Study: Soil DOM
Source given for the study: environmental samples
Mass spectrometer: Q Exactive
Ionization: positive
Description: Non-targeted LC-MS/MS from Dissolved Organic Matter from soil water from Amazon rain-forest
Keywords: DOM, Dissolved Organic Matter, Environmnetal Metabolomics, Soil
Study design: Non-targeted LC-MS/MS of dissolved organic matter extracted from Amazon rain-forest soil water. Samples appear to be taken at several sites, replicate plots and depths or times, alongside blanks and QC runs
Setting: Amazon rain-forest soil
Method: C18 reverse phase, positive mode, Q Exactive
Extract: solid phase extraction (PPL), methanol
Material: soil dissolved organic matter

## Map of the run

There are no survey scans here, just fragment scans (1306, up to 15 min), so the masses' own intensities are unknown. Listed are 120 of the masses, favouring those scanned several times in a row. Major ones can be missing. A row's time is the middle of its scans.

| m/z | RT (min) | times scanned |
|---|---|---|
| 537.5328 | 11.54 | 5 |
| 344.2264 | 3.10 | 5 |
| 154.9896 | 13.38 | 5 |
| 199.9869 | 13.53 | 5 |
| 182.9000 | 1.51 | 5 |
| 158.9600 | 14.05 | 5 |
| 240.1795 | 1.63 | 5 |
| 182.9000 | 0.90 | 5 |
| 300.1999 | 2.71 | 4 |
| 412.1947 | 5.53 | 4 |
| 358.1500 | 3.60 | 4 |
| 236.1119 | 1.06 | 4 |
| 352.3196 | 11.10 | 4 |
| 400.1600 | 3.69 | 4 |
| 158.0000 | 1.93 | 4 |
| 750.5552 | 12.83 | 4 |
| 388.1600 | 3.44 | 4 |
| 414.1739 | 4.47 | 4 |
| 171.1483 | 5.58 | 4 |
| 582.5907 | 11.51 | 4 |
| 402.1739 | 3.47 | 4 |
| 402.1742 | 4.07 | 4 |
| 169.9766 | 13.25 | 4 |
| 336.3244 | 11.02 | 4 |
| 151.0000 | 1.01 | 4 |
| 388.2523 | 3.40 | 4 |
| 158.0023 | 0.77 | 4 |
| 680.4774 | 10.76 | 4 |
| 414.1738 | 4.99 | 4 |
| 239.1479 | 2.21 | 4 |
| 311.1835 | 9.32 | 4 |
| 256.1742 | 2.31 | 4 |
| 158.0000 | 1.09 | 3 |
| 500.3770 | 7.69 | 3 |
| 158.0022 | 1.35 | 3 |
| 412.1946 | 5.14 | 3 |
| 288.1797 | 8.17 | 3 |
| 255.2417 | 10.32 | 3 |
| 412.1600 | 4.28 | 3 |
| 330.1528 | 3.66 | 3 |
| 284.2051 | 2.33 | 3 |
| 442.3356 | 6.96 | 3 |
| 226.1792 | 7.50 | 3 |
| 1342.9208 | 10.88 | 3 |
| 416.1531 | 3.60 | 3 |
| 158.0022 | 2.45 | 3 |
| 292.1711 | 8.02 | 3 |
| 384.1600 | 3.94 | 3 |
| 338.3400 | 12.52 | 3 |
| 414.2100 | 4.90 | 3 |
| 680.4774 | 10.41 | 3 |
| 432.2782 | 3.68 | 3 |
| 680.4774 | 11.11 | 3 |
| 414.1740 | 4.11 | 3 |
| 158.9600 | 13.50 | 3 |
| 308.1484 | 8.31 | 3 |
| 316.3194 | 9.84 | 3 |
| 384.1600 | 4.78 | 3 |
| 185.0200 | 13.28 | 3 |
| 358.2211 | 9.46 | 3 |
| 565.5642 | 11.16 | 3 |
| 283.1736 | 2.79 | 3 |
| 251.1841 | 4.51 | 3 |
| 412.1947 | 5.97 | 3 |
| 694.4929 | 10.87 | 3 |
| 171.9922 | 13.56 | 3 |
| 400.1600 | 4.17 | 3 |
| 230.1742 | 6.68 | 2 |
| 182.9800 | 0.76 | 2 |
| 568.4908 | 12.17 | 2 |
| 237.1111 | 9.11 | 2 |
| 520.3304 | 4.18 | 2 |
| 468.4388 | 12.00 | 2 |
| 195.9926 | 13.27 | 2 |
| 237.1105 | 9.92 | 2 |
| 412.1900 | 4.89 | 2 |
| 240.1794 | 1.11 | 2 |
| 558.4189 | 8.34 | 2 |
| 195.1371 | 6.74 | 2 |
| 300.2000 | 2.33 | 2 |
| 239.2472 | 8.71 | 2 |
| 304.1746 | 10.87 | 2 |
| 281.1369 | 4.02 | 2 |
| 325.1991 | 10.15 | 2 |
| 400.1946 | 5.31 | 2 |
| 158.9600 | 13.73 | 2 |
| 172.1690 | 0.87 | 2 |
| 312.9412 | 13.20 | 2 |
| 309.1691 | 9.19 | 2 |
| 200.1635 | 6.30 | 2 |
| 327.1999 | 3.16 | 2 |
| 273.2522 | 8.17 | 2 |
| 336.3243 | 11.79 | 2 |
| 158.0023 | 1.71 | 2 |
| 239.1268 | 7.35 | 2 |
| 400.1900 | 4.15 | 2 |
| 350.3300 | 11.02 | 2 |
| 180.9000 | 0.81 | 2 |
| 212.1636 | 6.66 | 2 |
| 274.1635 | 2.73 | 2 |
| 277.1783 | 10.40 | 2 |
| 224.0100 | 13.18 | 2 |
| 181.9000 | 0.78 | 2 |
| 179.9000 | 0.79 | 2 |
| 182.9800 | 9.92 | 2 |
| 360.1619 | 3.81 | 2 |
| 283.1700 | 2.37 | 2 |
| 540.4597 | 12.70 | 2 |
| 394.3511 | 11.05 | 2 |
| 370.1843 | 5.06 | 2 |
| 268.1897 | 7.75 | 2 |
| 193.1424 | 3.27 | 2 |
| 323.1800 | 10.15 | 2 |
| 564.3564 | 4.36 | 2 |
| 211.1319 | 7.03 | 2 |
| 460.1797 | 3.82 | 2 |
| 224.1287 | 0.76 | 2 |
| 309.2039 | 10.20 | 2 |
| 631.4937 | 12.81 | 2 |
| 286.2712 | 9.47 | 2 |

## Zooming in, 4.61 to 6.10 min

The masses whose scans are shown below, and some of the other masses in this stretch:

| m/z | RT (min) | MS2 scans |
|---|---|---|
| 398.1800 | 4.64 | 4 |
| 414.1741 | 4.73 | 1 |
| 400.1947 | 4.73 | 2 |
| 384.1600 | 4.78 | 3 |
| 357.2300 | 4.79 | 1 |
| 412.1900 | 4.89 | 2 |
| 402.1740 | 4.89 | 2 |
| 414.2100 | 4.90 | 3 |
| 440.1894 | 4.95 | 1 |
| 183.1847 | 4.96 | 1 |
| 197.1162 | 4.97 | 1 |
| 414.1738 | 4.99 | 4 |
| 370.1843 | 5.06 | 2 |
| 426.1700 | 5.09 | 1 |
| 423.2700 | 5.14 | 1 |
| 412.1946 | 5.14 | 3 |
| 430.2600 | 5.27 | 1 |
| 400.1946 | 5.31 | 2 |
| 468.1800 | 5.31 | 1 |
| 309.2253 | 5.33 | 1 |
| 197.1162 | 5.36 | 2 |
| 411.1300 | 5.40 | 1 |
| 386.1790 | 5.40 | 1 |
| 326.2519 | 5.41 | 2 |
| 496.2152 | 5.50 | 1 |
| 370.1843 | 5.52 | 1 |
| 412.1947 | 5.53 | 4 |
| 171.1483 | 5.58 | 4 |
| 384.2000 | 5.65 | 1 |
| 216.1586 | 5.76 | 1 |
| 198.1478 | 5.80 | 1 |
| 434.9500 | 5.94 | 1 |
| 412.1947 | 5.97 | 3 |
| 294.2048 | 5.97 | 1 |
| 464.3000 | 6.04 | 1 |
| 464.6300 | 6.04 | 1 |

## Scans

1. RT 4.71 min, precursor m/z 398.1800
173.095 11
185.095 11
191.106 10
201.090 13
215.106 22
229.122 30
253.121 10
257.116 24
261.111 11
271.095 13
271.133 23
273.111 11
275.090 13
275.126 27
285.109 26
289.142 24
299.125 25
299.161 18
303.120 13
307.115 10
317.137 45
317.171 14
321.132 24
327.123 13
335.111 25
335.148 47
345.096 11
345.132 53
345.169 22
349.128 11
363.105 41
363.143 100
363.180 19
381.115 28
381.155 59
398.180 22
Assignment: Ion C19H28NO8+, likely [M+NH4]+ of C19H24O8; structure open.
Peaks:
- 173.095 C12H13O+
- 185.095 C13H13O+
- 191.106 C12H15O2+
- 201.090 C13H13O2+
- 215.106 C14H15O2+
- 229.122 C15H17O2+
- 253.121 C17H17O2+
- 257.116 C16H17O3+
- 261.111 C15H17O4+
- 271.095 C16H15O4+
- 273.111 C16H17O4+
- 275.126 C16H19O4+
- 289.142 C17H21O4+
- 317.137 C18H21O5+
- 321.132 C17H21O6+
- 327.123 C19H19O5+
- 335.111 C17H19O7+
- 335.148 C18H23O6+
- 345.132 C19H21O6+
- 363.143 C19H23O7+
- 398.180 C19H28NO8+ precursor

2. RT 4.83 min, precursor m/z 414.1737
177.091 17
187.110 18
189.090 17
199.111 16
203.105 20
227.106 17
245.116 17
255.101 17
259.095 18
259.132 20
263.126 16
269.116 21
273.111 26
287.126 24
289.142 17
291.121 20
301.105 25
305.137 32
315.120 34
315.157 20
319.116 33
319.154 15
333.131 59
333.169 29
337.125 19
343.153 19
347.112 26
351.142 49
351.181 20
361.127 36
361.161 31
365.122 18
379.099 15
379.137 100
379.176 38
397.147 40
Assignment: Ion C19H28NO9+, likely [M+NH4]+ of C19H24O9; structure open.
Peaks:
- 177.091 C11H13O2+
- 187.110 C13H15O+
- 189.090 C12H13O2+
- 199.111 C14H15O+
- 203.105 C13H15O2+
- 227.106 C15H15O2+
- 245.116 C15H17O3+
- 255.101 C16H15O3+
- 259.132 C16H19O3+
- 263.126 C15H19O4+
- 269.116 C17H17O3+
- 273.111 C16H17O4+
- 287.126 C17H19O4+
- 289.142 C17H21O4+
- 291.121 C16H19O5+
- 301.105 C17H17O5+
- 305.137 C17H21O5+
- 315.120 C18H19O5+
- 319.116 C17H19O6+
- 319.154 C18H23O5+
- 333.131 C18H21O6+
- 347.112 C18H19O7+
- 351.142 C18H23O7+
- 361.127 C19H21O7+
- 365.122 C18H21O8+
- 379.137 C19H23O8+
- 397.147 C19H25O9+

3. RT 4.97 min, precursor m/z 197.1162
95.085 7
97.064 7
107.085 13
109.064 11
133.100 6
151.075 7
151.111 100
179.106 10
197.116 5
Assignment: Ion C11H17O3+, likely [M+H]+ of C11H16O3; structure open.
Peaks:
- 95.085 C7H11+
- 97.064 C6H9O+
- 107.085 C8H11+
- 109.064 C7H9O+
- 133.100 C10H13+
- 151.075 C9H11O2+
- 151.111 C10H15O+
- 179.106 C11H15O2+
- 197.116 C11H17O3+ precursor

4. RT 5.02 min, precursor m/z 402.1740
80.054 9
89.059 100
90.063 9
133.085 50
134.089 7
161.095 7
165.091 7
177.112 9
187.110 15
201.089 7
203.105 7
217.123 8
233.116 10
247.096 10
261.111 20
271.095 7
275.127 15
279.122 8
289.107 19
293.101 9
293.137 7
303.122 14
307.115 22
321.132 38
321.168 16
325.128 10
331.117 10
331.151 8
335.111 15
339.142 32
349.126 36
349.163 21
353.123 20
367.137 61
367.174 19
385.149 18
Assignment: Ion C18H28NO9+, likely [M+NH4]+ of C18H24O9; structure open.
Peaks:
- 89.059 C4H9O2+
- 133.085 C6H13O3+
- 161.095 C11H13O+
- 177.112 C8H17O4+
- 187.110 C13H15O+
- 233.116 C14H17O3+
- 261.111 C15H17O4+
- 271.095 C16H15O4+
- 275.127 C16H19O4+
- 279.122 C15H19O5+
- 289.107 C16H17O5+
- 293.101 C15H17O6+
- 293.137 C16H21O5+
- 303.122 C17H19O5+
- 321.132 C17H21O6+
- 331.117 C18H19O6+
- 335.111 C17H19O7+
- 339.142 C17H23O7+
- 349.126 C18H21O7+
- 353.123 C17H21O8+
- 367.137 C18H23O8+
- 385.149 C18H25O9+

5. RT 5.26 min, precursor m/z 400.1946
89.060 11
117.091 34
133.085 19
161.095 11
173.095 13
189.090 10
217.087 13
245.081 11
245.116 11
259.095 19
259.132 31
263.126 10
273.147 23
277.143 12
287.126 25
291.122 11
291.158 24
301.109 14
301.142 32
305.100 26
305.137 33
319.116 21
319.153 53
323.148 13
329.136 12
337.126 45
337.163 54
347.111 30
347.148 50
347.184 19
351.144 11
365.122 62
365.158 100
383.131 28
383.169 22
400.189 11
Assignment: Ion C19H30NO8+, likely [M+NH4]+ of C19H26O8; structure open.
Peaks:
- 89.060 C4H9O2+
- 117.091 C6H13O2+
- 133.085 C6H13O3+
- 161.095 C11H13O+
- 173.095 C12H13O+
- 189.090 C12H13O2+
- 259.132 C16H19O3+
- 263.126 C15H19O4+
- 273.147 C17H21O3+
- 277.143 C16H21O4+
- 287.126 C17H19O4+
- 291.122 C16H19O5+
- 291.158 C17H23O4+
- 301.142 C18H21O4+
- 305.100 C16H17O6+
- 305.137 C17H21O5+
- 319.116 C17H19O6+
- 319.153 C18H23O5+
- 323.148 C17H23O6+
- 329.136 C19H21O5+
- 337.126 C17H21O7+
- 337.163 C18H25O6+
- 347.148 C19H23O6+
- 365.158 C19H25O7+
- 383.169 C19H27O8+

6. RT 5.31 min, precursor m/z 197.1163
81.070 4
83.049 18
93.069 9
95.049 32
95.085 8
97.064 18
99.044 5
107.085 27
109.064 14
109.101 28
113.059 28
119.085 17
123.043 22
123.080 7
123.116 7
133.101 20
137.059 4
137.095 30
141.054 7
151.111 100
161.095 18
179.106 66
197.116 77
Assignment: The ion is C11H17O3+.
Chance of each structure for C11H16O3 [M+H]+:
- Loliolide, CC1(C)CC(O)CC2(C)OC(=O)C=C12, p=0.36
- not listed, p=0.64
Peaks:
- 81.070 C6H9+
- 83.049 C5H7O+
- 93.069 C7H9+
- 95.049 C6H7O+
- 95.085 C7H11+
- 97.064 C6H9O+
- 99.044 C5H7O2+
- 107.085 C8H11+
- 109.064 C7H9O+
- 109.101 C8H13+
- 113.059 C6H9O2+
- 119.085 C9H11+
- 123.043 C7H7O2+
- 123.080 C8H11O+
- 123.116 C9H15+
- 133.101 C10H13+
- 137.059 C8H9O2+
- 137.095 C9H13O+
- 141.054 C7H9O3+
- 151.111 C10H15O+
- 161.095 C11H13O+
- 179.106 C11H15O2+
- 197.116 C11H17O3+ precursor

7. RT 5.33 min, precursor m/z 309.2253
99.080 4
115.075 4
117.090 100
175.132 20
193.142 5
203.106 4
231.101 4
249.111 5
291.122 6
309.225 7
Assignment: Ion C15H33O6+, likely [M+H]+ of C15H32O6; structure open. Likely class: Organooxygen compounds.
Chance of each structure for C15H32O6 [M+H]+:
- PPG (5), CC(O)COC(C)COC(C)COC(C)COC(C)CO, p=0.19
- OCCCOCCCOCCCOCCCOCCCO, p=0.10
- CC(O)COCC(C)OC(C)COCC(C)OC(C)CO, p=0.08
- CC(O)COC(C)COCC(C)OCC(C)OCC(C)O, p=0.05
- CC(O)COCC(C)OCC(C)OCC(C)OCC(C)O (in silico), p=0.03
- not listed, p=0.55
Peaks:
- 99.080 C6H11O+
- 115.075 C6H11O2+
- 117.090 C6H13O2+
- 175.132 C9H19O3+
- 193.142 C9H21O4+
- 309.225 C15H33O6+ precursor

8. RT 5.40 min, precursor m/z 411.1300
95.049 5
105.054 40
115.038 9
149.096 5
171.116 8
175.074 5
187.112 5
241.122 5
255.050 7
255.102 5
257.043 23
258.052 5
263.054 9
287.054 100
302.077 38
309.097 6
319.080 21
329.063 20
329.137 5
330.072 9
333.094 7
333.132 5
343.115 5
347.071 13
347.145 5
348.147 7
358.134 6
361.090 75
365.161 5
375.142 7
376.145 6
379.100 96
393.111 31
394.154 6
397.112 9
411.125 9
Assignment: By mass alone: 171.116 C13H15+, 115.038 C5H7O3+, 105.054 C4H9O3+.

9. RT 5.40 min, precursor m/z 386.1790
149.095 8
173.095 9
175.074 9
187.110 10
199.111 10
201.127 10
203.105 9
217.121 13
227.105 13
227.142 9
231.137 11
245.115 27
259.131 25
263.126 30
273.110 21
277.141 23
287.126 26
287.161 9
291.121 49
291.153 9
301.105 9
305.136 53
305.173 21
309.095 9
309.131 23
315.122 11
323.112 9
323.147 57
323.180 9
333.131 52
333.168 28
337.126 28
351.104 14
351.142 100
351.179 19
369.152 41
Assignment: Ion C18H28NO8+, likely [M+NH4]+ of C18H24O8; structure open.
Peaks:
- 149.095 C10H13O+
- 173.095 C12H13O+
- 175.074 C11H11O2+
- 187.110 C13H15O+
- 199.111 C14H15O+
- 201.127 C14H17O+
- 203.105 C13H15O2+
- 217.121 C14H17O2+
- 227.105 C15H15O2+
- 227.142 C16H19O+
- 231.137 C15H19O2+
- 245.115 C15H17O3+
- 259.131 C16H19O3+
- 263.126 C15H19O4+
- 273.110 C16H17O4+
- 287.126 C17H19O4+
- 291.121 C16H19O5+
- 301.105 C17H17O5+
- 309.095 C15H17O7+
- 315.122 C18H19O5+
- 323.147 C17H23O6+
- 337.126 C17H21O7+
- 351.142 C18H23O7+
- 369.152 C18H25O8+

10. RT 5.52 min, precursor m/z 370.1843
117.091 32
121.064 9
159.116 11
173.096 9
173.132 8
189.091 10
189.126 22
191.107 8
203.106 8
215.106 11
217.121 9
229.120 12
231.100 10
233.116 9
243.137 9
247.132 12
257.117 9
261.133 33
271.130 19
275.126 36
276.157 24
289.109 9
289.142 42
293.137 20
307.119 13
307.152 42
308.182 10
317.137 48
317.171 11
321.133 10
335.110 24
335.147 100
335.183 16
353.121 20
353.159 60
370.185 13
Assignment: Ion C18H28NO7+, likely [M+NH4]+ of C18H24O7; structure open.
Peaks:
- 117.091 C6H13O2+
- 121.064 C8H9O+
- 159.116 C12H15+
- 173.096 C12H13O+
- 173.132 C13H17+
- 189.091 C12H13O2+
- 189.126 C13H17O+
- 191.107 C12H15O2+
- 203.106 C13H15O2+
- 217.121 C14H17O2+
- 233.116 C14H17O3+
- 243.137 C16H19O2+
- 247.132 C15H19O3+
- 275.126 C16H19O4+
- 289.142 C17H21O4+
- 293.137 C16H21O5+
- 307.152 C17H23O5+
- 317.137 C18H21O5+
- 321.133 C17H21O6+
- 335.147 C18H23O6+
- 353.159 C18H25O7+
- 370.185 C18H28NO7+ precursor

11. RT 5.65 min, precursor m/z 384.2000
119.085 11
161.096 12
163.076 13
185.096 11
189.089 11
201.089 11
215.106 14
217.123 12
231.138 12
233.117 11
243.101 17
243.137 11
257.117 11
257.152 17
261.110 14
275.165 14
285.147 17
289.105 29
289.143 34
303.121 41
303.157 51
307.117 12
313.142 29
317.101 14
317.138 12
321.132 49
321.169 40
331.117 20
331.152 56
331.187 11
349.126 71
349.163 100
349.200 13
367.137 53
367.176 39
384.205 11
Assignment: Ion C19H30NO7+, likely [M+NH4]+ of C19H26O7; structure open.
Peaks:
- 119.085 C9H11+
- 161.096 C11H13O+
- 185.096 C13H13O+
- 189.089 C12H13O2+
- 231.138 C15H19O2+
- 233.117 C14H17O3+
- 243.137 C16H19O2+
- 257.117 C16H17O3+
- 257.152 C17H21O2+
- 285.147 C18H21O3+
- 289.105 C16H17O5+
- 289.143 C17H21O4+
- 303.121 C17H19O5+
- 303.157 C18H23O4+
- 307.117 C16H19O6+
- 313.142 C19H21O4+
- 317.138 C18H21O5+
- 321.132 C17H21O6+
- 321.169 C18H25O5+
- 331.152 C19H23O5+
- 349.163 C19H25O6+
- 384.205 C19H30NO7+ precursor

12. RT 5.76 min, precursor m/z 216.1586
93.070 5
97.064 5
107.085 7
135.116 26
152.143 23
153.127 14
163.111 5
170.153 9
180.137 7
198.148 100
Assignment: Ion C11H22NO3+, likely [M+H]+ of C11H21NO3; structure open.
Chance of each structure for C11H21NO3 [M+H]+:
- 11-amino-11-oxoundecanoic acid, NC(=O)CCCCCCCCCC(=O)O (in silico), p=0.19
- 11-amino-2-oxoundecanoic acid, NCCCCCCCCCC(=O)C(=O)O, p=0.03
- not listed, p=0.78
Peaks:
- 93.070 C7H9+
- 97.064 C6H9O+
- 107.085 C8H11+
- 135.116 C10H15+
- 152.143 C10H18N+
- 153.127 C10H17O+
- 163.111 C11H15O+
- 170.153 C10H20NO+
- 180.137 C11H18NO+
- 198.148 C11H20NO2+

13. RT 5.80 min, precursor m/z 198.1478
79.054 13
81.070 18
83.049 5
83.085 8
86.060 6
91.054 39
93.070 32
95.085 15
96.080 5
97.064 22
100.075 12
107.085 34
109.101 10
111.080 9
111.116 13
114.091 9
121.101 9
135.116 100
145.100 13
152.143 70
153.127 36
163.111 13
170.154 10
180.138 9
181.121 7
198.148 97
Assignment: Comes out with scan 12, and the two masses fit one molecule, C11H21NO3, as [M+H]+ there and [M+H-H2O]+ here. So this ion is probably C11H20NO2+.
Peaks:
- 79.054 C6H7+
- 81.070 C6H9+
- 83.049 C5H7O+
- 83.085 C6H11+
- 86.060 C4H8NO+
- 91.054 C7H7+
- 93.070 C7H9+
- 95.085 C7H11+
- 96.080 C6H10N+
- 97.064 C6H9O+
- 100.075 C5H10NO+
- 107.085 C8H11+
- 109.101 C8H13+
- 111.080 C7H11O+
- 111.116 C8H15+
- 114.091 C6H12NO+
- 121.101 C9H13+
- 135.116 C10H15+
- 145.100 C11H13+
- 152.143 C10H18N+
- 153.127 C10H17O+
- 163.111 C11H15O+
- 170.154 C10H20NO+
- 180.138 C11H18NO+
- 181.121 C11H17O2+
- 198.148 C11H20NO2+ precursor

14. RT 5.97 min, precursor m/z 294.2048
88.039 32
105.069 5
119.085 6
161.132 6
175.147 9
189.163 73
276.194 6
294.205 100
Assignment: Ion C17H28NO3+, likely [M+H]+ of C17H27NO3; structure open. Likely class: Carboxylic acids and derivatives.
Peaks:
- 88.039 C3H6NO2+
- 105.069 C8H9+
- 119.085 C9H11+
- 161.132 C12H17+
- 175.147 C13H19+
- 189.163 C14H21+
- 276.194 C17H26NO2+
- 294.205 C17H28NO3+ precursor

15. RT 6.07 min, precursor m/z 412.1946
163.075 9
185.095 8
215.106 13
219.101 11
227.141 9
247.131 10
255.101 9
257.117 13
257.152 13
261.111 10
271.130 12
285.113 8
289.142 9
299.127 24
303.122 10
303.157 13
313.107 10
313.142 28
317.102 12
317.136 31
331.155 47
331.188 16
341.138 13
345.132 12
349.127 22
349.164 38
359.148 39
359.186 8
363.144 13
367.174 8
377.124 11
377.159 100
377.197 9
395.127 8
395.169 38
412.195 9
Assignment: Ion C20H30NO8+, likely [M+NH4]+ of C20H26O8; structure open. A better scan would help confirm this.
Peaks:
- 163.075 C10H11O2+
- 185.095 C13H13O+
- 215.106 C14H15O2+
- 219.101 C13H15O3+
- 257.152 C17H21O2+
- 261.111 C15H17O4+
- 289.142 C17H21O4+
- 299.127 C18H19O4+
- 303.122 C17H19O5+
- 303.157 C18H23O4+
- 313.107 C18H17O5+
- 313.142 C19H21O4+
- 317.136 C18H21O5+
- 341.138 C20H21O5+
- 345.132 C19H21O6+
- 349.127 C18H21O7+
- 349.164 C19H25O6+
- 359.148 C20H23O6+
- 363.144 C19H23O7+
- 367.174 C19H27O7+
- 377.159 C20H25O7+
- 395.169 C20H27O8+
- 412.195 C20H30NO8+ precursor

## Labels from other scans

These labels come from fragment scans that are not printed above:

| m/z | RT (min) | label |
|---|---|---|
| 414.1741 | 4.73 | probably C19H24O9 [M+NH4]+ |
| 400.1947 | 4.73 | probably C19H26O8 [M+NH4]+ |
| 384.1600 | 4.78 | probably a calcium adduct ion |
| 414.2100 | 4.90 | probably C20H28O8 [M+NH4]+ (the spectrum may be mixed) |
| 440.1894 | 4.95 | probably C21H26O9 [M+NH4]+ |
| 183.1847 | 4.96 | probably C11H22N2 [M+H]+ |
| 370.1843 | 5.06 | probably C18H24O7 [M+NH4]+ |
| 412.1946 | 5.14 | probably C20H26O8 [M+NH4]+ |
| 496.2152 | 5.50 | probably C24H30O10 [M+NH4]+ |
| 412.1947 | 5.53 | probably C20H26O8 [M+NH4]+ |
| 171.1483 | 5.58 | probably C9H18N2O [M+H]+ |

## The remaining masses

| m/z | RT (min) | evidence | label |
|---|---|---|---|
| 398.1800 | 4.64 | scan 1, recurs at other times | probably C19H24O8 [M+NH4]+ (perhaps background, or a peak's tail) |
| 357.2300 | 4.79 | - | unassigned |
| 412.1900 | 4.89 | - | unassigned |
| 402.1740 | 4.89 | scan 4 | probably C18H24O9 [M+NH4]+ |
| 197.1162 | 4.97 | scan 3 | probably C11H16O3 [M+H]+ |
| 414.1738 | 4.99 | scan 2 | probably C19H24O9 [M+NH4]+ |
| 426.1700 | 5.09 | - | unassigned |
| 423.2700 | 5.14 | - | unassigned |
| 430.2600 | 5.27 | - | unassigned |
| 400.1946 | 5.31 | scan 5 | probably C19H26O8 [M+NH4]+ |
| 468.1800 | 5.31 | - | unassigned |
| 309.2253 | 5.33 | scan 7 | probably C15H32O6 [M+H]+ |
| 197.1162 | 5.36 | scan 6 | C11H17O3+ |
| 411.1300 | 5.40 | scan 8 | unassigned |
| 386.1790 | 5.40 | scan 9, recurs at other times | probably C18H24O8 [M+NH4]+ (perhaps background, or a peak's tail) |
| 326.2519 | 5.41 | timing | probably [M+NH4]+ of the molecule that gives 309.2253 (C15H32O6) |
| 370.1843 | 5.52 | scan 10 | probably C18H24O7 [M+NH4]+ |
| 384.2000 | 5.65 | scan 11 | probably C19H26O7 [M+NH4]+ |
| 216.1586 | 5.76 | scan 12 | probably C11H21NO3 [M+H]+ |
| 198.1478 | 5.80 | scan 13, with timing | probably [M+H-H2O]+ of the molecule that gives 216.1586 (C11H21NO3) |
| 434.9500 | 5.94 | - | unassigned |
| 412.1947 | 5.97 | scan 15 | probably C20H26O8 [M+NH4]+ |
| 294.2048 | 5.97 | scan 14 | probably C17H27NO3 [M+H]+ |
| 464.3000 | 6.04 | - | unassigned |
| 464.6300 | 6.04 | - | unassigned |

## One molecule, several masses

- At 5.33 min, 2 masses probably come from one molecule, C15H32O6: 309.2253 [M+H]+ and 326.2519 [M+NH4]+.
- At 5.76 min, 2 masses probably come from one molecule, C11H21NO3: 216.1586 [M+H]+ and 198.1478 [M+H-H2O]+.